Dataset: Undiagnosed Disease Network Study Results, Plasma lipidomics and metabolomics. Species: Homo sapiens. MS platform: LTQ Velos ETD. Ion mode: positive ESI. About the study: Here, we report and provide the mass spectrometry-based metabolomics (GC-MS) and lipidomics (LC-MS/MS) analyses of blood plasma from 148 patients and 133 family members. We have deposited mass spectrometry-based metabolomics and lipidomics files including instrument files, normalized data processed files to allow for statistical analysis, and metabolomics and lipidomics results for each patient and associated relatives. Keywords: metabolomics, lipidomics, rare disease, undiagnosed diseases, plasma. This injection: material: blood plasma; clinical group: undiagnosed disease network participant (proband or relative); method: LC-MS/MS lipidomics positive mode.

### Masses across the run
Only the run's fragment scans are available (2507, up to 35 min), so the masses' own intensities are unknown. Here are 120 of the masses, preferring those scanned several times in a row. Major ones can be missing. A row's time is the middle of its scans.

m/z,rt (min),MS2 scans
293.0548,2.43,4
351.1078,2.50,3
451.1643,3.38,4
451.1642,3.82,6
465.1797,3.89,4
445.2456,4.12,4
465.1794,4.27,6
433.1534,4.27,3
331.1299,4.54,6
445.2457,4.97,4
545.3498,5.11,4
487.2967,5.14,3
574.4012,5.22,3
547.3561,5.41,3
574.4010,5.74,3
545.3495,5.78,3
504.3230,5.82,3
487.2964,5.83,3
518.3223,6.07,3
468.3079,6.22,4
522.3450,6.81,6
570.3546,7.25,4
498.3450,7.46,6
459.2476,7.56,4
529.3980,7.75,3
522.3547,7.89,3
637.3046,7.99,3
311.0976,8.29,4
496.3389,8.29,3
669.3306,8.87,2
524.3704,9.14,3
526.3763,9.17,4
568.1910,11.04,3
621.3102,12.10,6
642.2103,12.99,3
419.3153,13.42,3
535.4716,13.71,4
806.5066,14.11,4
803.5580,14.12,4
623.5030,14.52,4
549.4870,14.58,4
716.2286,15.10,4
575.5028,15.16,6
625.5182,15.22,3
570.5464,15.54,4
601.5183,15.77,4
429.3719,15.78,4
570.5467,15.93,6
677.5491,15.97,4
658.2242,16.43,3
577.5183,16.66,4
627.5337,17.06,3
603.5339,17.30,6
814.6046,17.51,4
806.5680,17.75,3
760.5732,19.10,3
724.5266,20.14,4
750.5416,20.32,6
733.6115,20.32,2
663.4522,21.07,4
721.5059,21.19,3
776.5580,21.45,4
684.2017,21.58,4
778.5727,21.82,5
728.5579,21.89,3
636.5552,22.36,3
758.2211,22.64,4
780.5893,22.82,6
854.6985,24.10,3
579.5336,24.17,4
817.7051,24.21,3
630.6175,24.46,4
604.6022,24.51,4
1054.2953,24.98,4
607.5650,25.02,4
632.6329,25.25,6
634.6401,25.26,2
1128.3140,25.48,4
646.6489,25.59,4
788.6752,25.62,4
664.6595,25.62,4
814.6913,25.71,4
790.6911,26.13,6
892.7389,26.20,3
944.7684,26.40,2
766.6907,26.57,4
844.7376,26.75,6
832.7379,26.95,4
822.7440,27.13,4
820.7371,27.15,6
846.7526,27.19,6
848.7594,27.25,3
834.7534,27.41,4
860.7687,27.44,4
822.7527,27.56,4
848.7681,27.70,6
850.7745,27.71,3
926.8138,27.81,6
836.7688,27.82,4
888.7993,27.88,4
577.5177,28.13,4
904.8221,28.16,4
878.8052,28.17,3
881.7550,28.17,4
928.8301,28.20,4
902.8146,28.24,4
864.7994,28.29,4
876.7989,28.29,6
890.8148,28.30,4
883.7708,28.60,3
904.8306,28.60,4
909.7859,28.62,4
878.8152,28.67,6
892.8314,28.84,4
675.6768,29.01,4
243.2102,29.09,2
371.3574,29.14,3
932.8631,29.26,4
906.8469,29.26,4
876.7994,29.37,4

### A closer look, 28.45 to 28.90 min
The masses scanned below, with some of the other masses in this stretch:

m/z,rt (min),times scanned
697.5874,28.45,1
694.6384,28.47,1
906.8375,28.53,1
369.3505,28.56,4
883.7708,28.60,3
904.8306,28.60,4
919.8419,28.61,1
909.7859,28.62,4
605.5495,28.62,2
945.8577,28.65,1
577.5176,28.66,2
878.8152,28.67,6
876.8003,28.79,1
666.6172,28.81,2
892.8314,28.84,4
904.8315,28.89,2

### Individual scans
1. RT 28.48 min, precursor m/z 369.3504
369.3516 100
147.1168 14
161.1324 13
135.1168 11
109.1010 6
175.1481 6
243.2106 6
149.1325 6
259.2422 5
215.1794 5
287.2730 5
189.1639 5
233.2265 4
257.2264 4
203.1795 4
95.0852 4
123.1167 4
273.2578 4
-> Ion formula C27H45+; adduct and structure open. (p = 1.00). Class: Steroids and steroid derivatives.
Fragment ions: 95.0852 C7H11+; 109.1010 C8H13+; 123.1167 C9H15+; 135.1168 C10H15+; 147.1168 C11H15+; 149.1325 C11H17+; 161.1324 C12H17+; 175.1481 C13H19+ (loss of C14H26); 189.1639 C14H21+ (loss of C13H24); 203.1795 C15H23+ (loss of C12H22); 215.1794 C16H23+ (loss of C11H22); 233.2265 C17H29+ (loss of C10H16); 243.2106 C18H27+ (loss of C9H18); 257.2264 C19H29+ (loss of C8H16); 259.2422 C19H31+ (loss of C8H14); 273.2578 C20H33+ (loss of C7H12); 287.2730 C21H35+ (loss of C6H10); 369.3516 C27H45+ precursor

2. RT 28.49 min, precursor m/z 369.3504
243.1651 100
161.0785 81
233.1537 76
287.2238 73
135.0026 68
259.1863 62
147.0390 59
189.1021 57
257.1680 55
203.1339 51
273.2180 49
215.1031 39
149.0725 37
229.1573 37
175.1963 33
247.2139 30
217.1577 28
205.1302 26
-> Ion formula C27H45+; adduct and structure open. This scan alone may not settle the call. Some main peaks are unassigned, so the spectrum may be mixed.

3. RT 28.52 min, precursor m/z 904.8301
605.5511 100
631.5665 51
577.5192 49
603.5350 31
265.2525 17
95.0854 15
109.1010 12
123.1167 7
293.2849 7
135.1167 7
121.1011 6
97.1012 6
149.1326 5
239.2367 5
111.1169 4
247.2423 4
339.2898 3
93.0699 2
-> triacylglycerol; TG 54:2; C57H106O6; [M+NH4]+.
Fragment ions: 95.0854 C7H11+; 97.1012 C7H13+; 109.1010 C8H13+; 111.1169 C8H15+; 121.1011 C9H13+; 123.1167 C9H15+; 135.1167 C10H15+; 149.1326 C11H17+; 239.2367 C16H31O+; 265.2525 C18H33O+; 293.2849 C20H37O+; 577.5192 C37H69O4+; 603.5350 C39H71O4+; 605.5511 C39H73O4+; 631.5665 C41H75O4+

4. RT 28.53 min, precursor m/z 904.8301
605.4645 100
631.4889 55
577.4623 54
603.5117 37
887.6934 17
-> Ion formula C57H110NO6+; adduct and structure open. This scan alone may not settle the call. Some main peaks are unassigned, so the spectrum may be mixed.

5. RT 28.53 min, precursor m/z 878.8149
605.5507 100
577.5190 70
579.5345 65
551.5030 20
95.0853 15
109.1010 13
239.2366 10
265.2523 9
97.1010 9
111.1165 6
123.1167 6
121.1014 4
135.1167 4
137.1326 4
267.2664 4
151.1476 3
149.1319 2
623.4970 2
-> Lipid: TG 52:1 (C55H104O6, [M+NH4]+). Sum composition; the individual chains are not resolved.
Fragment ions: 95.0853 C7H11+; 97.1010 C7H13+; 109.1010 C8H13+; 111.1165 C8H15+; 121.1014 C9H13+; 123.1167 C9H15+; 135.1167 C10H15+; 239.2366 C16H31O+; 265.2523 C18H33O+; 551.5030 C35H67O4+; 577.5190 C37H69O4+; 579.5345 C37H71O4+; 605.5507 C39H73O4+

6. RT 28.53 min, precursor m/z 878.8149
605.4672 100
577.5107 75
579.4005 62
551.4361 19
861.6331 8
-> Ion formula probably C55H108NO6+. Some main peaks are unassigned, so the spectrum may be mixed.

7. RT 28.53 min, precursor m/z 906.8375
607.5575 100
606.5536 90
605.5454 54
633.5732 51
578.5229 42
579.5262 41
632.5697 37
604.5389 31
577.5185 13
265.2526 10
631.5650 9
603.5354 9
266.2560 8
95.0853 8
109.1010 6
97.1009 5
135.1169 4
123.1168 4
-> Ion formula probably C57H110NO6+. What was isolated is the M+2 isotope of that ion.

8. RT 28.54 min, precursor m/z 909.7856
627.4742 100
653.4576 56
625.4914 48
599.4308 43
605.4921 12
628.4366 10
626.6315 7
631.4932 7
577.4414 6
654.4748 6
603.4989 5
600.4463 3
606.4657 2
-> Comes out with scan 3, and together they fit one molecule, C57H106O6, as [M+NH4]+ there and [M+Na]+ here. So this ion is probably C57H106NaO6+.

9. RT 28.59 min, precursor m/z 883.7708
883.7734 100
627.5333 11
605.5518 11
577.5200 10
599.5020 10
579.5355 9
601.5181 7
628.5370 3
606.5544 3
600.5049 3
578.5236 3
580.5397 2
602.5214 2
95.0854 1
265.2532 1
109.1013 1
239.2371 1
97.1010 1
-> Elutes with scan 5, and the two masses fit one molecule, C55H104O6, as [M+NH4]+ there and [M+Na]+ here. The ion is then C55H104NaO6+.
Fragment ions: 95.0854 C7H11+; 97.1010 C7H13+; 109.1013 C8H13+; 239.2371 C16H31O+; 265.2532 C18H33O+; 577.5200 C37H69O4+; 579.5355 C37H71O4+; 599.5020 C37H68NaO4+; 605.5518 C39H73O4+; 627.5333 C39H72NaO4+; 883.7734 C55H104NaO6+ precursor

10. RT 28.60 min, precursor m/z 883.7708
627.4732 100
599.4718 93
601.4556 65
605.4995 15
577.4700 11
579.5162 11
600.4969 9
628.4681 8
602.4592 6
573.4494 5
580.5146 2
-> Comes out with scan 5, and together they fit one molecule, C55H104O6, as [M+NH4]+ there and [M+Na]+ here. So this ion is probably C55H104NaO6+.

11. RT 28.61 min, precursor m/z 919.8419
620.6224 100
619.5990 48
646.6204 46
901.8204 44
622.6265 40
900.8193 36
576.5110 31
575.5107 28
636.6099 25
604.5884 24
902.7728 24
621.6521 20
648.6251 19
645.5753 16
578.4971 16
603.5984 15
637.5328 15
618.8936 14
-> Ion formula probably C57H111N2O6+. Another ion of the same compound would help confirm this.

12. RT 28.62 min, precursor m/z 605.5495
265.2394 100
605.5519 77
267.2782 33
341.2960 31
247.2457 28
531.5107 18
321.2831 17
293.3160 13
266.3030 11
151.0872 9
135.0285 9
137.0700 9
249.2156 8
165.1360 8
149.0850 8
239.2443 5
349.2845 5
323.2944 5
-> Ion formula probably C39H73O4+. Some main peaks are unassigned, so the spectrum may be mixed.

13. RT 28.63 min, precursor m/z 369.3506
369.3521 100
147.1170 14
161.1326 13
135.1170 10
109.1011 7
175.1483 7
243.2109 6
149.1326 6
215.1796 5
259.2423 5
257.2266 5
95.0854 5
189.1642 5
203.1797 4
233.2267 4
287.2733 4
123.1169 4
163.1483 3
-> Ion formula C27H45+; adduct and structure open. (p = 1.00). Class: Steroids and steroid derivatives.
Fragment ions: 95.0854 C7H11+; 109.1011 C8H13+; 123.1169 C9H15+; 135.1170 C10H15+; 147.1170 C11H15+; 149.1326 C11H17+; 161.1326 C12H17+; 163.1483 C12H19+; 175.1483 C13H19+ (loss of C14H26); 189.1642 C14H21+ (loss of C13H24); 203.1797 C15H23+ (loss of C12H22); 215.1796 C16H23+ (loss of C11H22); 233.2267 C17H29+ (loss of C10H16); 243.2109 C18H27+ (loss of C9H18); 257.2266 C19H29+ (loss of C8H16); 259.2423 C19H31+ (loss of C8H14); 287.2733 C21H35+ (loss of C6H10); 369.3521 C27H45+ precursor

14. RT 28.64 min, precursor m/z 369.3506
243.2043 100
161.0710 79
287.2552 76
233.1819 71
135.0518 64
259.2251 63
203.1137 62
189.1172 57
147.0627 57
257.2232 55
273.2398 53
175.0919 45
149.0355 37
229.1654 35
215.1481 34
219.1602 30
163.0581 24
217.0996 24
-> Ion formula probably C27H45+. This scan alone may not settle the call. Some main peaks are unassigned, so the spectrum may be mixed.

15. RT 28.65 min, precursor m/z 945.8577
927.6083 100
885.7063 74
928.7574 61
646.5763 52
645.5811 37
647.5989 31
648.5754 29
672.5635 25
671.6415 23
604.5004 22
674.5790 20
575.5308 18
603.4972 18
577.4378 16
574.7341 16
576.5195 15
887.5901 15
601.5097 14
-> Ion formula C59H113N2O6+; adduct and structure open. Another ion of the same compound would help confirm this.

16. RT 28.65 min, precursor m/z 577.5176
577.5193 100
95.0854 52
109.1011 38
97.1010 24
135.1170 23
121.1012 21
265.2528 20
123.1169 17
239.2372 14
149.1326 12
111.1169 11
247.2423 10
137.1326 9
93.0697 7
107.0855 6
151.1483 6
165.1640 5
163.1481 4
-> Ion formula C37H69O4+; adduct and structure open. (p = 1.00). Class: Glycerolipids.
Fragment ions: 93.0697 C7H9+; 95.0854 C7H11+; 97.1010 C7H13+; 107.0855 C8H11+; 109.1011 C8H13+; 111.1169 C8H15+; 121.1012 C9H13+; 123.1169 C9H15+; 135.1170 C10H15+; 137.1326 C10H17+; 149.1326 C11H17+; 151.1483 C11H19+; 163.1481 C12H19+; 165.1640 C12H21+; 239.2372 C16H31O+; 247.2423 C18H31+; 265.2528 C18H33O+; 577.5193 C37H69O4+ precursor

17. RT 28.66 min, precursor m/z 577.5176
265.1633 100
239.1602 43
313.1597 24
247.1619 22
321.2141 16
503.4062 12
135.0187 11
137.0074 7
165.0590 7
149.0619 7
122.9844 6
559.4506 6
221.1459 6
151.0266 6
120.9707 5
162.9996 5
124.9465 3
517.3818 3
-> Ion formula C37H69O4+; adduct and structure open. This scan alone may not settle the call. Some main peaks are unassigned, so the spectrum may be mixed.

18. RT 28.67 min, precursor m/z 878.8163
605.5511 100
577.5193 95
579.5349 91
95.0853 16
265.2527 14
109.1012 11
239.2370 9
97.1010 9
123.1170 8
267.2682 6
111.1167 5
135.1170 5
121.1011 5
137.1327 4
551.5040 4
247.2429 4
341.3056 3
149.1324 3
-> Lipid: TG 52:1 (C55H104O6, [M+NH4]+).
Fragment ions: 95.0853 C7H11+; 97.1010 C7H13+; 109.1012 C8H13+; 111.1167 C8H15+; 121.1011 C9H13+; 123.1170 C9H15+; 135.1170 C10H15+; 137.1327 C10H17+; 239.2370 C16H31O+; 247.2429 C18H31+; 265.2527 C18H33O+; 267.2682 C18H35O+; 551.5040 C35H67O4+; 577.5193 C37H69O4+; 579.5349 C37H71O4+; 605.5511 C39H73O4+

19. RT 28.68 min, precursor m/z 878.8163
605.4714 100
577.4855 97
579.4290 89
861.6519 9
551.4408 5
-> Ion formula probably C55H108NO6+. Some main peaks are unassigned, so the spectrum may be mixed.

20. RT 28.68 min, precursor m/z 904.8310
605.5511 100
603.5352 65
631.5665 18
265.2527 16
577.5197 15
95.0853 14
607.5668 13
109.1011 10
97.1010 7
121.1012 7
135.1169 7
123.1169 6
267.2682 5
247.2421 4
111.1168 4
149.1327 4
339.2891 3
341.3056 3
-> triacylglycerol; TG 54:2; C57H106O6; [M+NH4]+. Only the total of carbons and double bonds is known.
Fragment ions: 95.0853 C7H11+; 97.1010 C7H13+; 109.1011 C8H13+; 111.1168 C8H15+; 121.1012 C9H13+; 123.1169 C9H15+; 135.1169 C10H15+; 149.1327 C11H17+; 247.2421 C18H31+; 265.2527 C18H33O+; 267.2682 C18H35O+; 577.5197 C37H69O4+; 603.5352 C39H71O4+; 605.5511 C39H73O4+; 607.5668 C39H75O4+; 631.5665 C41H75O4+

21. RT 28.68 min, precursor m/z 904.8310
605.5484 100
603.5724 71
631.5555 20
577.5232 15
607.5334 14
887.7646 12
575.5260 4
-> Ion formula probably C57H110NO6+.
Fragment ions: 575.5260 C34H71O6+; 603.5724 C40H75O3+; 605.5484 C39H73O4+; 631.5555 C40H73NO4+•

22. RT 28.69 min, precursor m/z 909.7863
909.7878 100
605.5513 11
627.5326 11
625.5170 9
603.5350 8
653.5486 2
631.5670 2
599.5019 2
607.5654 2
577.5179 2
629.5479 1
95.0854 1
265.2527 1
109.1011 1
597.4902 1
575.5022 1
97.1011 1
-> Comes out with scan 3, and together they fit one molecule, C57H106O6, as [M+NH4]+ there and [M+Na]+ here. That would make the ion C57H106NaO6+.
Fragment ions: 95.0854 C7H11+; 97.1011 C7H13+; 109.1011 C8H13+; 265.2527 C18H33O+; 603.5350 C39H71O4+; 605.5513 C39H73O4+; 625.5170 C39H70NaO4+; 631.5670 C41H75O4+; 653.5486 C41H74NaO4+; 909.7878 C57H106NaO6+ precursor

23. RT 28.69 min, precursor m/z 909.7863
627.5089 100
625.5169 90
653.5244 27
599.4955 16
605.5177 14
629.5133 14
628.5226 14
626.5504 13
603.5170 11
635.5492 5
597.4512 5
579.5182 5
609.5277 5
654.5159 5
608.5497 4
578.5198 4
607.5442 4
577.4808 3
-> Elutes with scan 3, and the two masses fit one molecule, C57H106O6, as [M+NH4]+ there and [M+Na]+ here. The ion is then C57H106NaO6+.

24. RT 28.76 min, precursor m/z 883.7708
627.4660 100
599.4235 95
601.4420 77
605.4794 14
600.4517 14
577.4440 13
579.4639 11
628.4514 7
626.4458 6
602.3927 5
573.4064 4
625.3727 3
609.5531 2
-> This mass peaks at the same time as that of scan 5, and together they fit one molecule, C55H104O6, as [M+NH4]+ there and [M+Na]+ here. So this ion is probably C55H104NaO6+.

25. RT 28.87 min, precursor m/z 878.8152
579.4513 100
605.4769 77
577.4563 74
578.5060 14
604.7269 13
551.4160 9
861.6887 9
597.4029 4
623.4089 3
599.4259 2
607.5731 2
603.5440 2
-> Ion formula probably C55H108NO6+. This scan alone may not settle the call. Some main peaks are unassigned, so the spectrum may be mixed.

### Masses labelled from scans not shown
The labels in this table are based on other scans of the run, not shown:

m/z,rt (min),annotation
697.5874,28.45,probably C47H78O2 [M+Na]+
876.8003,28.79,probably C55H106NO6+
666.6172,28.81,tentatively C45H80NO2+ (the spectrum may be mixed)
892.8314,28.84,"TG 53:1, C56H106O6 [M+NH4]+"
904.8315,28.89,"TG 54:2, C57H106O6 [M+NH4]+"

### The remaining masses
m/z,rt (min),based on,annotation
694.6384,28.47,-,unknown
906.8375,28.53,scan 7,perhaps an isotope peak of C57H110NO6+
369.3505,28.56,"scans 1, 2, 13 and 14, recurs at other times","C27H45+ (perhaps background, or a peak's tail)"
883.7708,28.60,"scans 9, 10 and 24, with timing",probably [M+Na]+ of the molecule that gives 878.8152 (TG 52:1)
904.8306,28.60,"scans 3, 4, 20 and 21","TG 54:2, C57H106O6 [M+NH4]+"
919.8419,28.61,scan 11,tentatively C57H111N2O6+
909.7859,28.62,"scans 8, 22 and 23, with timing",probably [M+Na]+ of the molecule that gives 904.8306 (TG 54:2)
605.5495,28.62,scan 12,tentatively C39H73O4+ (the spectrum may be mixed)
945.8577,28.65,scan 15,probably C59H113N2O6+
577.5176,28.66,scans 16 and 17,C37H69O4+
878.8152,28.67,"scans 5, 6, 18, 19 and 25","TG 52:1, C55H104O6 [M+NH4]+"

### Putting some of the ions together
- At 28.60 min, 2 masses probably come from one molecule, TG 54:2 (C57H106O6): 904.8306 [M+NH4]+ and 909.7859 [M+Na]+.
- At 28.67 min, 2 masses probably come from one molecule, TG 52:1 (C55H104O6): 878.8152 [M+NH4]+ and 883.7708 [M+Na]+.